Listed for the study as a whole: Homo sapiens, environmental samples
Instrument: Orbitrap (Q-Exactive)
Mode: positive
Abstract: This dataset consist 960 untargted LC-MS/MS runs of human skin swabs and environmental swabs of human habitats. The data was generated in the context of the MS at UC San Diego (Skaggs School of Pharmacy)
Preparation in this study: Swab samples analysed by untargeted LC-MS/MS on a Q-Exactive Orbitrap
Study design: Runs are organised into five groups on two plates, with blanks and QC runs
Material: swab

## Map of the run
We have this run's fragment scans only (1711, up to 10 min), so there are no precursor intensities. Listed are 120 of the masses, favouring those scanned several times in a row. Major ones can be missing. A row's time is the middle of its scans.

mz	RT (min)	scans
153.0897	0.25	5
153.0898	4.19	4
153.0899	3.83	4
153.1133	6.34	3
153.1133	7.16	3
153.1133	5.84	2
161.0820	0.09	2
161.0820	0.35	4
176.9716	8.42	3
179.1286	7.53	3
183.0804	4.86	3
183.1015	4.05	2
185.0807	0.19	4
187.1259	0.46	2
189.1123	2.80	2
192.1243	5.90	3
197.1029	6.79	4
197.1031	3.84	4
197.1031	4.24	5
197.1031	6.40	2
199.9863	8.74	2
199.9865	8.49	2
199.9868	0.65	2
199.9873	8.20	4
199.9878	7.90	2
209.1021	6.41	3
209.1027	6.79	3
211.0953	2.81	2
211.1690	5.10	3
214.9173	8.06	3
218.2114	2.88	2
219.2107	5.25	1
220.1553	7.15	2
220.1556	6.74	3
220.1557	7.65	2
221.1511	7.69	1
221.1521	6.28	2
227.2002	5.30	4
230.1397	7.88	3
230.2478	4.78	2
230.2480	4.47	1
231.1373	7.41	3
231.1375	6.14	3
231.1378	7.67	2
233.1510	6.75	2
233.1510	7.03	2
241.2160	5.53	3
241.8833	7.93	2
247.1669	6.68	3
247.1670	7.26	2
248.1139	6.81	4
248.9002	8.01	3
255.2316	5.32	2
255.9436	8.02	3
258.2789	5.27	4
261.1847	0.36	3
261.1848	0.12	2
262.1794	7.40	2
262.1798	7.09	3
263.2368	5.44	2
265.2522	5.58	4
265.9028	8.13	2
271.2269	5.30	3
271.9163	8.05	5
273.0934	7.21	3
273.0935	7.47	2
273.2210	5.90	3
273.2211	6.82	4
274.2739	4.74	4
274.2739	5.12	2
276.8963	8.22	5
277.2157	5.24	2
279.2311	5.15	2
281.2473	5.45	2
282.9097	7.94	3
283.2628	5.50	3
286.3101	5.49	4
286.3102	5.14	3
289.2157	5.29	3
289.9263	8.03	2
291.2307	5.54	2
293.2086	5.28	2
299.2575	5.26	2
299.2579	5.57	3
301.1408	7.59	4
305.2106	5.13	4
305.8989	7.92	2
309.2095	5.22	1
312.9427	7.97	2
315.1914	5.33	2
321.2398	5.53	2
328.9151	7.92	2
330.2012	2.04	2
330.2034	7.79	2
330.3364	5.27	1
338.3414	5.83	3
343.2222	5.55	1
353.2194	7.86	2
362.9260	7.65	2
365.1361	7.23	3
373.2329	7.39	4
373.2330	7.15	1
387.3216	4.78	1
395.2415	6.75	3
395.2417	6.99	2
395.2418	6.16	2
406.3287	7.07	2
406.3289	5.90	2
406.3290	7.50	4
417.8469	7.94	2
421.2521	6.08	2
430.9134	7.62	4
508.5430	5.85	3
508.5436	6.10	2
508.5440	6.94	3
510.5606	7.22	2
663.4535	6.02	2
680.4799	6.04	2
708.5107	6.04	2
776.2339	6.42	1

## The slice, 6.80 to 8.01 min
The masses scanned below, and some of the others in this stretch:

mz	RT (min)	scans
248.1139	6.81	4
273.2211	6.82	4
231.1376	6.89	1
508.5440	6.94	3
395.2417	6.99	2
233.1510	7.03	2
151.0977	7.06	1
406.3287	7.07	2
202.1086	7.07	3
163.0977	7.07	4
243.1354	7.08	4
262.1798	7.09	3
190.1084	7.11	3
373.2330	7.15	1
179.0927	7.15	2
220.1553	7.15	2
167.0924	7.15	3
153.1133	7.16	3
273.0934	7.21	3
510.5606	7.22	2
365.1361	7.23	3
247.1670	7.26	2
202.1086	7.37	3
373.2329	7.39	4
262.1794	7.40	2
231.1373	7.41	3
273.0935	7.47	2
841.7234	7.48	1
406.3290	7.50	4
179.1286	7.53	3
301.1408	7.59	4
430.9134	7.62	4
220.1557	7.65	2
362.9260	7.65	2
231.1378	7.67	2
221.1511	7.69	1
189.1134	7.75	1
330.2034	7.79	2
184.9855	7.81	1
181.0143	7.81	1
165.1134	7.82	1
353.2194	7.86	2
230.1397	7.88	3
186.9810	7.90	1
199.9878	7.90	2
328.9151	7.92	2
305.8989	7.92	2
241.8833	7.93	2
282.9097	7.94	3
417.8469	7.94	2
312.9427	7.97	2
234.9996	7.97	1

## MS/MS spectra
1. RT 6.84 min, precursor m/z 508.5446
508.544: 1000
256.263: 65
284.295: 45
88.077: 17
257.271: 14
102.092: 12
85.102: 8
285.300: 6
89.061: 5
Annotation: The ion is C34H70NO+.

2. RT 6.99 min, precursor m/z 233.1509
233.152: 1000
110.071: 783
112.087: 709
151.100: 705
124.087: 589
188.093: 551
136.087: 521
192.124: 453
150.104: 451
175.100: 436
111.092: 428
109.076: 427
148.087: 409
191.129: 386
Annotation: The ion is C11H17N6+. Another ion of the same compound would help confirm this. (p = 0.94).
Peak assignments:
- 109.076 = C6H9N2+ loss of C5H8N4
- 110.071 = C5H8N3+ loss of C6H9N3
- 111.092 = C6H11N2+ loss of C5H6N4
- 112.087 = C5H10N3+ loss of C6H7N3
- 124.087 = C6H10N3+ loss of C5H7N3
- 136.087 = C7H10N3+ loss of C4H7N3
- 148.087 = C8H10N3+ loss of C3H7N3
- 188.093 = C9H10N5+ loss of C2H7N
- 191.129 = C10H15N4+ loss of CH2N2
- 192.124 = C9H14N5+ loss of C2H3N
- 233.152 = C11H17N6+ (precursor)

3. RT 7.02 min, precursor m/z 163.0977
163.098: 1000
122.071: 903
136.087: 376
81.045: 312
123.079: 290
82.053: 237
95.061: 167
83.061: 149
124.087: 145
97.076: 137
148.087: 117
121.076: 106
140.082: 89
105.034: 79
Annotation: The ion is C8H11N4+. (p = 1.00).
Peak assignments:
- 81.045 = C4H5N2+ loss of C4H6N2
- 83.061 = C4H7N2+ loss of C4H4N2
- 95.061 = C5H7N2+ loss of C3H4N2
- 97.076 = C5H9N2+ loss of C3H2N2
- 121.076 = C7H9N2+ loss of CH2N2
- 122.071 = C6H8N3+ loss of C2H3N
- 123.079 = C6H9N3+•
- 124.087 = C6H10N3+ loss of C2HN
- 136.087 = C7H10N3+ loss of HCN
- 163.098 = C8H11N4+ (precursor)

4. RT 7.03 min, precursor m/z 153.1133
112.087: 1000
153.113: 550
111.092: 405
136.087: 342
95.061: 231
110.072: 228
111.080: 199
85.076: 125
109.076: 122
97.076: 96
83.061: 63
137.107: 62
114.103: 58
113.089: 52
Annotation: The ion is C7H13N4+. (p = 1.00).
Peak assignments:
- 83.061 = C4H7N2+ loss of C3H6N2
- 85.076 = C4H9N2+ loss of C3H4N2
- 95.061 = C5H7N2+ loss of C2H6N2
- 97.076 = C5H9N2+ loss of C2H4N2
- 109.076 = C6H9N2+ loss of CH4N2
- 110.072 = C5H8N3+ loss of C2H5N
- 111.092 = C6H11N2+ loss of CH2N2
- 112.087 = C5H10N3+ loss of C2H3N
- 114.103 = C5H12N3+ loss of C2HN
- 136.087 = C7H10N3+ loss of NH3
- 153.113 = C7H13N4+ (precursor)

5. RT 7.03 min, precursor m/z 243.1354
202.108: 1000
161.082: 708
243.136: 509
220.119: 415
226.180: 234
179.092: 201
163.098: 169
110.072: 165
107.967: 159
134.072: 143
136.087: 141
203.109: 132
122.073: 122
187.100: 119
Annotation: The ion is C12H15N6+. Another ion of the same compound would help confirm this. (p = 0.97).
Peak assignments:
- 110.072 = C5H8N3+ loss of C7H7N3
- 134.072 = C7H8N3+ loss of C5H7N3
- 136.087 = C7H10N3+ loss of C5H5N3
- 161.082 = C8H9N4+ loss of C4H6N2
- 163.098 = C8H11N4+ loss of C4H4N2
- 202.108 = C10H12N5+ loss of C2H3N
- 243.136 = C12H15N6+ (precursor)

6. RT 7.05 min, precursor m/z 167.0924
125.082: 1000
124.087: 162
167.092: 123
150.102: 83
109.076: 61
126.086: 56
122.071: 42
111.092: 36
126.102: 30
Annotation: C7H11N4O+; most likely C7H10N4O as [M+H]+. No structure assigned. (p = 0.95). Likely class: Organonitrogen compounds.
Candidates for C7H10N4O [M+H]+, with the chance of each:
- CC(=O)Nc1nc(C)nc(C)n1 (in silico) (6%)
- CC(=O)Nc1nnc(C)c(C)n1 (in silico) (5%)
- N-[6-(methylamino)pyrimidin-4-yl]acetamide, CNc1cc(NC(C)=O)ncn1 (4%)
- something else (85%)
Peak assignments:
- 109.076 = C6H9N2+ loss of CH2N2O
- 122.071 = C6H8N3+ loss of CH3NO
- 124.087 = C6H10N3+ loss of HNCO
- 125.082 = C5H9N4+ loss of C2H2O
- 167.092 = C7H11N4O+ (precursor)

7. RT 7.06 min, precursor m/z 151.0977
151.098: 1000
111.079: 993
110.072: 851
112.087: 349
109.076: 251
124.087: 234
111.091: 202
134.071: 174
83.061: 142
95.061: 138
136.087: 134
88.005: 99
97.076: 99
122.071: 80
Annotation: The ion is C7H11N4+. (p = 0.99).
Peak assignments:
- 83.061 = C4H7N2+ loss of C3H4N2
- 95.061 = C5H7N2+ loss of C2H4N2
- 97.076 = C5H9N2+ loss of C2H2N2
- 109.076 = C6H9N2+ loss of CH2N2
- 110.072 = C5H8N3+ loss of C2H3N
- 111.091 = C6H11N2+ loss of CN2
- 112.087 = C5H10N3+ loss of C2HN
- 122.071 = C6H8N3+ loss of CH3N
- 124.087 = C6H10N3+ loss of HCN
- 134.071 = C7H8N3+ loss of NH3
- 151.098 = C7H11N4+ (precursor)

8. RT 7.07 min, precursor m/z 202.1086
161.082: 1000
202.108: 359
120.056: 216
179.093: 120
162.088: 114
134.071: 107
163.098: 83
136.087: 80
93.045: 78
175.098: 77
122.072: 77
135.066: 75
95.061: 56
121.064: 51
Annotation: The ion is C10H12N5+. (p = 0.99).
Peak assignments:
- 93.045 = C5H5N2+ loss of C5H7N3
- 95.061 = C5H7N2+ loss of C5H5N3
- 120.056 = C6H6N3+ loss of C4H6N2
- 122.072 = C6H8N3+ loss of C4H4N2
- 134.071 = C7H8N3+ loss of C3H4N2
- 135.066 = C6H7N4+ loss of C4H5N
- 136.087 = C7H10N3+ loss of C3H2N2
- 161.082 = C8H9N4+ loss of C2H3N
- 163.098 = C8H11N4+ loss of C2HN
- 175.098 = C9H11N4+ loss of HCN
- 202.108 = C10H12N5+ (precursor)

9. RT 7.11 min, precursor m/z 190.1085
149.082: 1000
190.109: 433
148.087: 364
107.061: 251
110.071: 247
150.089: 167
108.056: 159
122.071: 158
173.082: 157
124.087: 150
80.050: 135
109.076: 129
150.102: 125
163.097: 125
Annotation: The ion is C9H12N5+. (p = 0.97).
Peak assignments:
- 80.050 = C5H6N+ loss of C4H6N4
- 107.061 = C6H7N2+ loss of C3H5N3
- 108.056 = C5H6N3+ loss of C4H6N2
- 109.076 = C6H9N2+ loss of C3H3N3
- 110.071 = C5H8N3+ loss of C4H4N2
- 122.071 = C6H8N3+ loss of C3H4N2
- 124.087 = C6H10N3+ loss of C3H2N2
- 148.087 = C8H10N3+ loss of CH2N2
- 149.082 = C7H9N4+ loss of C2H3N
- 150.102 = C8H12N3+ loss of CN2
- 163.097 = C8H11N4+ loss of HCN
- 173.082 = C9H9N4+ loss of NH3
- 190.109 = C9H12N5+ (precursor)

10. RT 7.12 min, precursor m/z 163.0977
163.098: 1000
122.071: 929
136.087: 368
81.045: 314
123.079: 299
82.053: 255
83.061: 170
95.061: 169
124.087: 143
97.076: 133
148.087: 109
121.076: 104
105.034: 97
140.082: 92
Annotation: The ion is C8H11N4+. (p = 1.00).
Peak assignments:
- 81.045 = C4H5N2+ loss of C4H6N2
- 83.061 = C4H7N2+ loss of C4H4N2
- 95.061 = C5H7N2+ loss of C3H4N2
- 97.076 = C5H9N2+ loss of C3H2N2
- 121.076 = C7H9N2+ loss of CH2N2
- 122.071 = C6H8N3+ loss of C2H3N
- 123.079 = C6H9N3+•
- 124.087 = C6H10N3+ loss of C2HN
- 136.087 = C7H10N3+ loss of HCN
- 163.098 = C8H11N4+ (precursor)

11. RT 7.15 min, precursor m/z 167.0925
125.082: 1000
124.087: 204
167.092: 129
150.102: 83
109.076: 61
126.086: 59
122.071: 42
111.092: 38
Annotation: C7H11N4O+; most likely C7H10N4O as [M+H]+. No structure assigned. (p = 0.95).
Candidates for C7H10N4O [M+H]+, with the chance of each:
- CC(=O)Nc1nc(C)nc(C)n1 (in silico) (6%)
- CC(=O)Nc1nnc(C)c(C)n1 (in silico) (5%)
- N-[6-(methylamino)pyrimidin-4-yl]acetamide, CNc1cc(NC(C)=O)ncn1 (4%)
- something else (85%)
Peak assignments:
- 109.076 = C6H9N2+ loss of CH2N2O
- 122.071 = C6H8N3+ loss of CH3NO
- 124.087 = C6H10N3+ loss of HNCO
- 125.082 = C5H9N4+ loss of C2H2O
- 167.092 = C7H11N4O+ (precursor)

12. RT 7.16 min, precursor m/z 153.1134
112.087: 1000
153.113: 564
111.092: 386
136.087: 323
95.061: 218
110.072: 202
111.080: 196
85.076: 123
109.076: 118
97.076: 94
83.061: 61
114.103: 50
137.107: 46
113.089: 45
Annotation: The ion is C7H13N4+. (p = 1.00).
Peak assignments:
- 83.061 = C4H7N2+ loss of C3H6N2
- 85.076 = C4H9N2+ loss of C3H4N2
- 95.061 = C5H7N2+ loss of C2H6N2
- 97.076 = C5H9N2+ loss of C2H4N2
- 109.076 = C6H9N2+ loss of CH4N2
- 110.072 = C5H8N3+ loss of C2H5N
- 111.092 = C6H11N2+ loss of CH2N2
- 112.087 = C5H10N3+ loss of C2H3N
- 114.103 = C5H12N3+ loss of C2HN
- 136.087 = C7H10N3+ loss of NH3
- 153.113 = C7H13N4+ (precursor)

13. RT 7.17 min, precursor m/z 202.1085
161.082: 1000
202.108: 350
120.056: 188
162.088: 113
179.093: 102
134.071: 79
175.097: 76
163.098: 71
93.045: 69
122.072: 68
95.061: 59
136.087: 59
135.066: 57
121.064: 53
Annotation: The ion is C10H12N5+. (p = 0.99).
Peak assignments:
- 93.045 = C5H5N2+ loss of C5H7N3
- 95.061 = C5H7N2+ loss of C5H5N3
- 120.056 = C6H6N3+ loss of C4H6N2
- 122.072 = C6H8N3+ loss of C4H4N2
- 134.071 = C7H8N3+ loss of C3H4N2
- 135.066 = C6H7N4+ loss of C4H5N
- 136.087 = C7H10N3+ loss of C3H2N2
- 161.082 = C8H9N4+ loss of C2H3N
- 163.098 = C8H11N4+ loss of C2HN
- 175.097 = C9H11N4+ loss of HCN
- 202.108 = C10H12N5+ (precursor)

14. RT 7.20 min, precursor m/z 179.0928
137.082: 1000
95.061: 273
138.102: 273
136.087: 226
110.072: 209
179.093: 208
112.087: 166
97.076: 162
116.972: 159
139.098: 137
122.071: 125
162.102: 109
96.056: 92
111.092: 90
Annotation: The ion is C8H11N4O+. (p = 0.96).
Peak assignments:
- 95.061 = C5H7N2+ loss of C3H4N2O
- 96.056 = C4H6N3+ loss of C4H5NO
- 97.076 = C5H9N2+ loss of C3H2N2O
- 110.072 = C5H8N3+ loss of C3H3NO
- 111.092 = C6H11N2+ loss of C2N2O
- 112.087 = C5H10N3+ loss of C3HNO
- 122.071 = C6H8N3+ loss of C2H3NO
- 136.087 = C7H10N3+ loss of HNCO
- 137.082 = C6H9N4+ loss of C2H2O
- 179.093 = C8H11N4O+ (precursor)

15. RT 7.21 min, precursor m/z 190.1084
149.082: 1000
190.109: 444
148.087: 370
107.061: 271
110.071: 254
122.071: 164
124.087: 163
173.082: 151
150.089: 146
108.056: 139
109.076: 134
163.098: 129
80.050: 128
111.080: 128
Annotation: The ion is C9H12N5+. (p = 0.97).
Peak assignments:
- 80.050 = C5H6N+ loss of C4H6N4
- 107.061 = C6H7N2+ loss of C3H5N3
- 108.056 = C5H6N3+ loss of C4H6N2
- 109.076 = C6H9N2+ loss of C3H3N3
- 110.071 = C5H8N3+ loss of C4H4N2
- 122.071 = C6H8N3+ loss of C3H4N2
- 124.087 = C6H10N3+ loss of C3H2N2
- 148.087 = C8H10N3+ loss of CH2N2
- 149.082 = C7H9N4+ loss of C2H3N
- 163.098 = C8H11N4+ loss of HCN
- 173.082 = C9H9N4+ loss of NH3
- 190.109 = C9H12N5+ (precursor)

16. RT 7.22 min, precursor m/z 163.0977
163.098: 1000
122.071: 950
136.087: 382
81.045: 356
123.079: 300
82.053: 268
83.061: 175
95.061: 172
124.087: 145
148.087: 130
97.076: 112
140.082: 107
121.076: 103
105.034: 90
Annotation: The ion is C8H11N4+. (p = 1.00).
Peak assignments:
- 81.045 = C4H5N2+ loss of C4H6N2
- 83.061 = C4H7N2+ loss of C4H4N2
- 95.061 = C5H7N2+ loss of C3H4N2
- 97.076 = C5H9N2+ loss of C3H2N2
- 121.076 = C7H9N2+ loss of CH2N2
- 122.071 = C6H8N3+ loss of C2H3N
- 123.079 = C6H9N3+•
- 124.087 = C6H10N3+ loss of C2HN
- 136.087 = C7H10N3+ loss of HCN
- 163.098 = C8H11N4+ (precursor)

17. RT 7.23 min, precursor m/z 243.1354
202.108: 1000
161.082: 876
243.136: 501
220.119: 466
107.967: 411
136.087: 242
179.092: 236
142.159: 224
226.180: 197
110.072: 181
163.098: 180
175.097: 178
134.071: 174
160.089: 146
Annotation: The ion is C12H15N6+. Another ion of the same compound would help confirm this. (p = 0.97).
Peak assignments:
- 110.072 = C5H8N3+ loss of C7H7N3
- 134.071 = C7H8N3+ loss of C5H7N3
- 136.087 = C7H10N3+ loss of C5H5N3
- 161.082 = C8H9N4+ loss of C4H6N2
- 163.098 = C8H11N4+ loss of C4H4N2
- 175.097 = C9H11N4+ loss of C3H4N2
- 202.108 = C10H12N5+ loss of C2H3N
- 243.136 = C12H15N6+ (precursor)

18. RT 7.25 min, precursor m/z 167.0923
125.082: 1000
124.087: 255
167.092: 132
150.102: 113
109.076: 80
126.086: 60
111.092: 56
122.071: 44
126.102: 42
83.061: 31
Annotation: C7H11N4O+; most likely C7H10N4O as [M+H]+. No structure assigned. (p = 0.94). Likely class: Organonitrogen compounds.
Candidates for C7H10N4O [M+H]+, with the chance of each:
- CC(=O)Nc1nc(C)nc(C)n1 (in silico) (6%)
- CC(=O)Nc1nnc(C)c(C)n1 (in silico) (5%)
- N-[6-(methylamino)pyrimidin-4-yl]acetamide, CNc1cc(NC(C)=O)ncn1 (4%)
- something else (85%)
Peak assignments:
- 109.076 = C6H9N2+ loss of CH2N2O
- 111.092 = C6H11N2+ loss of CN2O
- 122.071 = C6H8N3+ loss of CH3NO
- 124.087 = C6H10N3+ loss of HNCO
- 125.082 = C5H9N4+ loss of C2H2O
- 167.092 = C7H11N4O+ (precursor)

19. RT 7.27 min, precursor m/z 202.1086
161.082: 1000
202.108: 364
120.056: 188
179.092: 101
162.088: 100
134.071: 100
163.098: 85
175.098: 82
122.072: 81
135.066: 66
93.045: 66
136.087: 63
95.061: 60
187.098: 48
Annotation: The ion is C10H12N5+. (p = 0.99).
Peak assignments:
- 93.045 = C5H5N2+ loss of C5H7N3
- 95.061 = C5H7N2+ loss of C5H5N3
- 120.056 = C6H6N3+ loss of C4H6N2
- 122.072 = C6H8N3+ loss of C4H4N2
- 134.071 = C7H8N3+ loss of C3H4N2
- 135.066 = C6H7N4+ loss of C4H5N
- 136.087 = C7H10N3+ loss of C3H2N2
- 161.082 = C8H9N4+ loss of C2H3N
- 163.098 = C8H11N4+ loss of C2HN
- 175.098 = C9H11N4+ loss of HCN
- 202.108 = C10H12N5+ (precursor)

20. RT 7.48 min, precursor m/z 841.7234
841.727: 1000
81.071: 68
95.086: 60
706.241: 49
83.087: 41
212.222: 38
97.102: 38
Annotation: A weak lead: HexCer 43:2;O2, C49H93NO8, [M+NH4]+. (p = 0.57).
Peak assignments:
- 81.071 = C6H9+
- 95.086 = C7H11+
- 97.102 = C7H13+
- 841.727 = C49H97N2O8+ (precursor)

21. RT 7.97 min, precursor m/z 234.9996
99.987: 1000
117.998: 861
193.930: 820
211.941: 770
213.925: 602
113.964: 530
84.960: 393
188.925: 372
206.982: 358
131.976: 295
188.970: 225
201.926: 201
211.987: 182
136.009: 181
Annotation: Reads as inorganic or metal-containing ion. (p = 0.80)

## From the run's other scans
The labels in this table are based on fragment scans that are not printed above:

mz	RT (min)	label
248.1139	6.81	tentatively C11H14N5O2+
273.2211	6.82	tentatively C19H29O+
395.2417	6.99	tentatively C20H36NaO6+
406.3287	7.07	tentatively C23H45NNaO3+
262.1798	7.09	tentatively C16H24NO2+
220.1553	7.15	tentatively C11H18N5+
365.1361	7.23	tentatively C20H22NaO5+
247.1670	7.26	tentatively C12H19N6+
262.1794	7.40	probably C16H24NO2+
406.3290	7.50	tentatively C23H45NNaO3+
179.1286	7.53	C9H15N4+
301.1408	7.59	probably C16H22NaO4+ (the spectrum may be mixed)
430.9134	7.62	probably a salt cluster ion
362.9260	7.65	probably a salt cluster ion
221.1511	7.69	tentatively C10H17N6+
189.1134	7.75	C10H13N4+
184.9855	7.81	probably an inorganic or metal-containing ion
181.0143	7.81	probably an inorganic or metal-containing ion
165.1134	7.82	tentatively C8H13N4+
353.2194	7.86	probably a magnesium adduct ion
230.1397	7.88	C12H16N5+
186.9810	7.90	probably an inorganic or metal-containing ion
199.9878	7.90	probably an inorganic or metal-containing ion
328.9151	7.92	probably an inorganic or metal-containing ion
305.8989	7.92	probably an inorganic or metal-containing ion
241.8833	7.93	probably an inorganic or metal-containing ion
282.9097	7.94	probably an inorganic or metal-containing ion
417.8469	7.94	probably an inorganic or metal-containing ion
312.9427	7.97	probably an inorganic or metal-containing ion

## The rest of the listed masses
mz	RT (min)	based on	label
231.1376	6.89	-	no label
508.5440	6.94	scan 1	probably C34H70NO+
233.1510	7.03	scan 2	probably C11H17N6+
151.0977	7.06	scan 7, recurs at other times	C7H11N4+ (perhaps background, or a peak's tail)
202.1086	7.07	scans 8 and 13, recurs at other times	C10H12N5+ (perhaps background, or a peak's tail)
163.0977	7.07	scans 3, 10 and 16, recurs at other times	C8H11N4+ (perhaps background, or a peak's tail)
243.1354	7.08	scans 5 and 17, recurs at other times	probably C12H15N6+ (perhaps background, or a peak's tail)
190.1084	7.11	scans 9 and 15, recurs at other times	C9H12N5+ (perhaps background, or a peak's tail)
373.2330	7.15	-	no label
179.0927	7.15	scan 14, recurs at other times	C8H11N4O+ (perhaps background, or a peak's tail)
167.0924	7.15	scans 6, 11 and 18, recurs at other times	probably C7H10N4O [M+H]+ (perhaps background, or a peak's tail)
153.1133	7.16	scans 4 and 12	C7H13N4+
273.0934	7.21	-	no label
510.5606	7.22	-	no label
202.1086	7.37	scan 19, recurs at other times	C10H12N5+ (perhaps background, or a peak's tail)
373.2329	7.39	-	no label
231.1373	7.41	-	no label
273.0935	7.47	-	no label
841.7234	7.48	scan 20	tentatively HexCer 43:2;O2, C49H93NO8 [M+NH4]+
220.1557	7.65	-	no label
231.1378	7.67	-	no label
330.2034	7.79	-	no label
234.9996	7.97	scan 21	probably an inorganic or metal-containing ion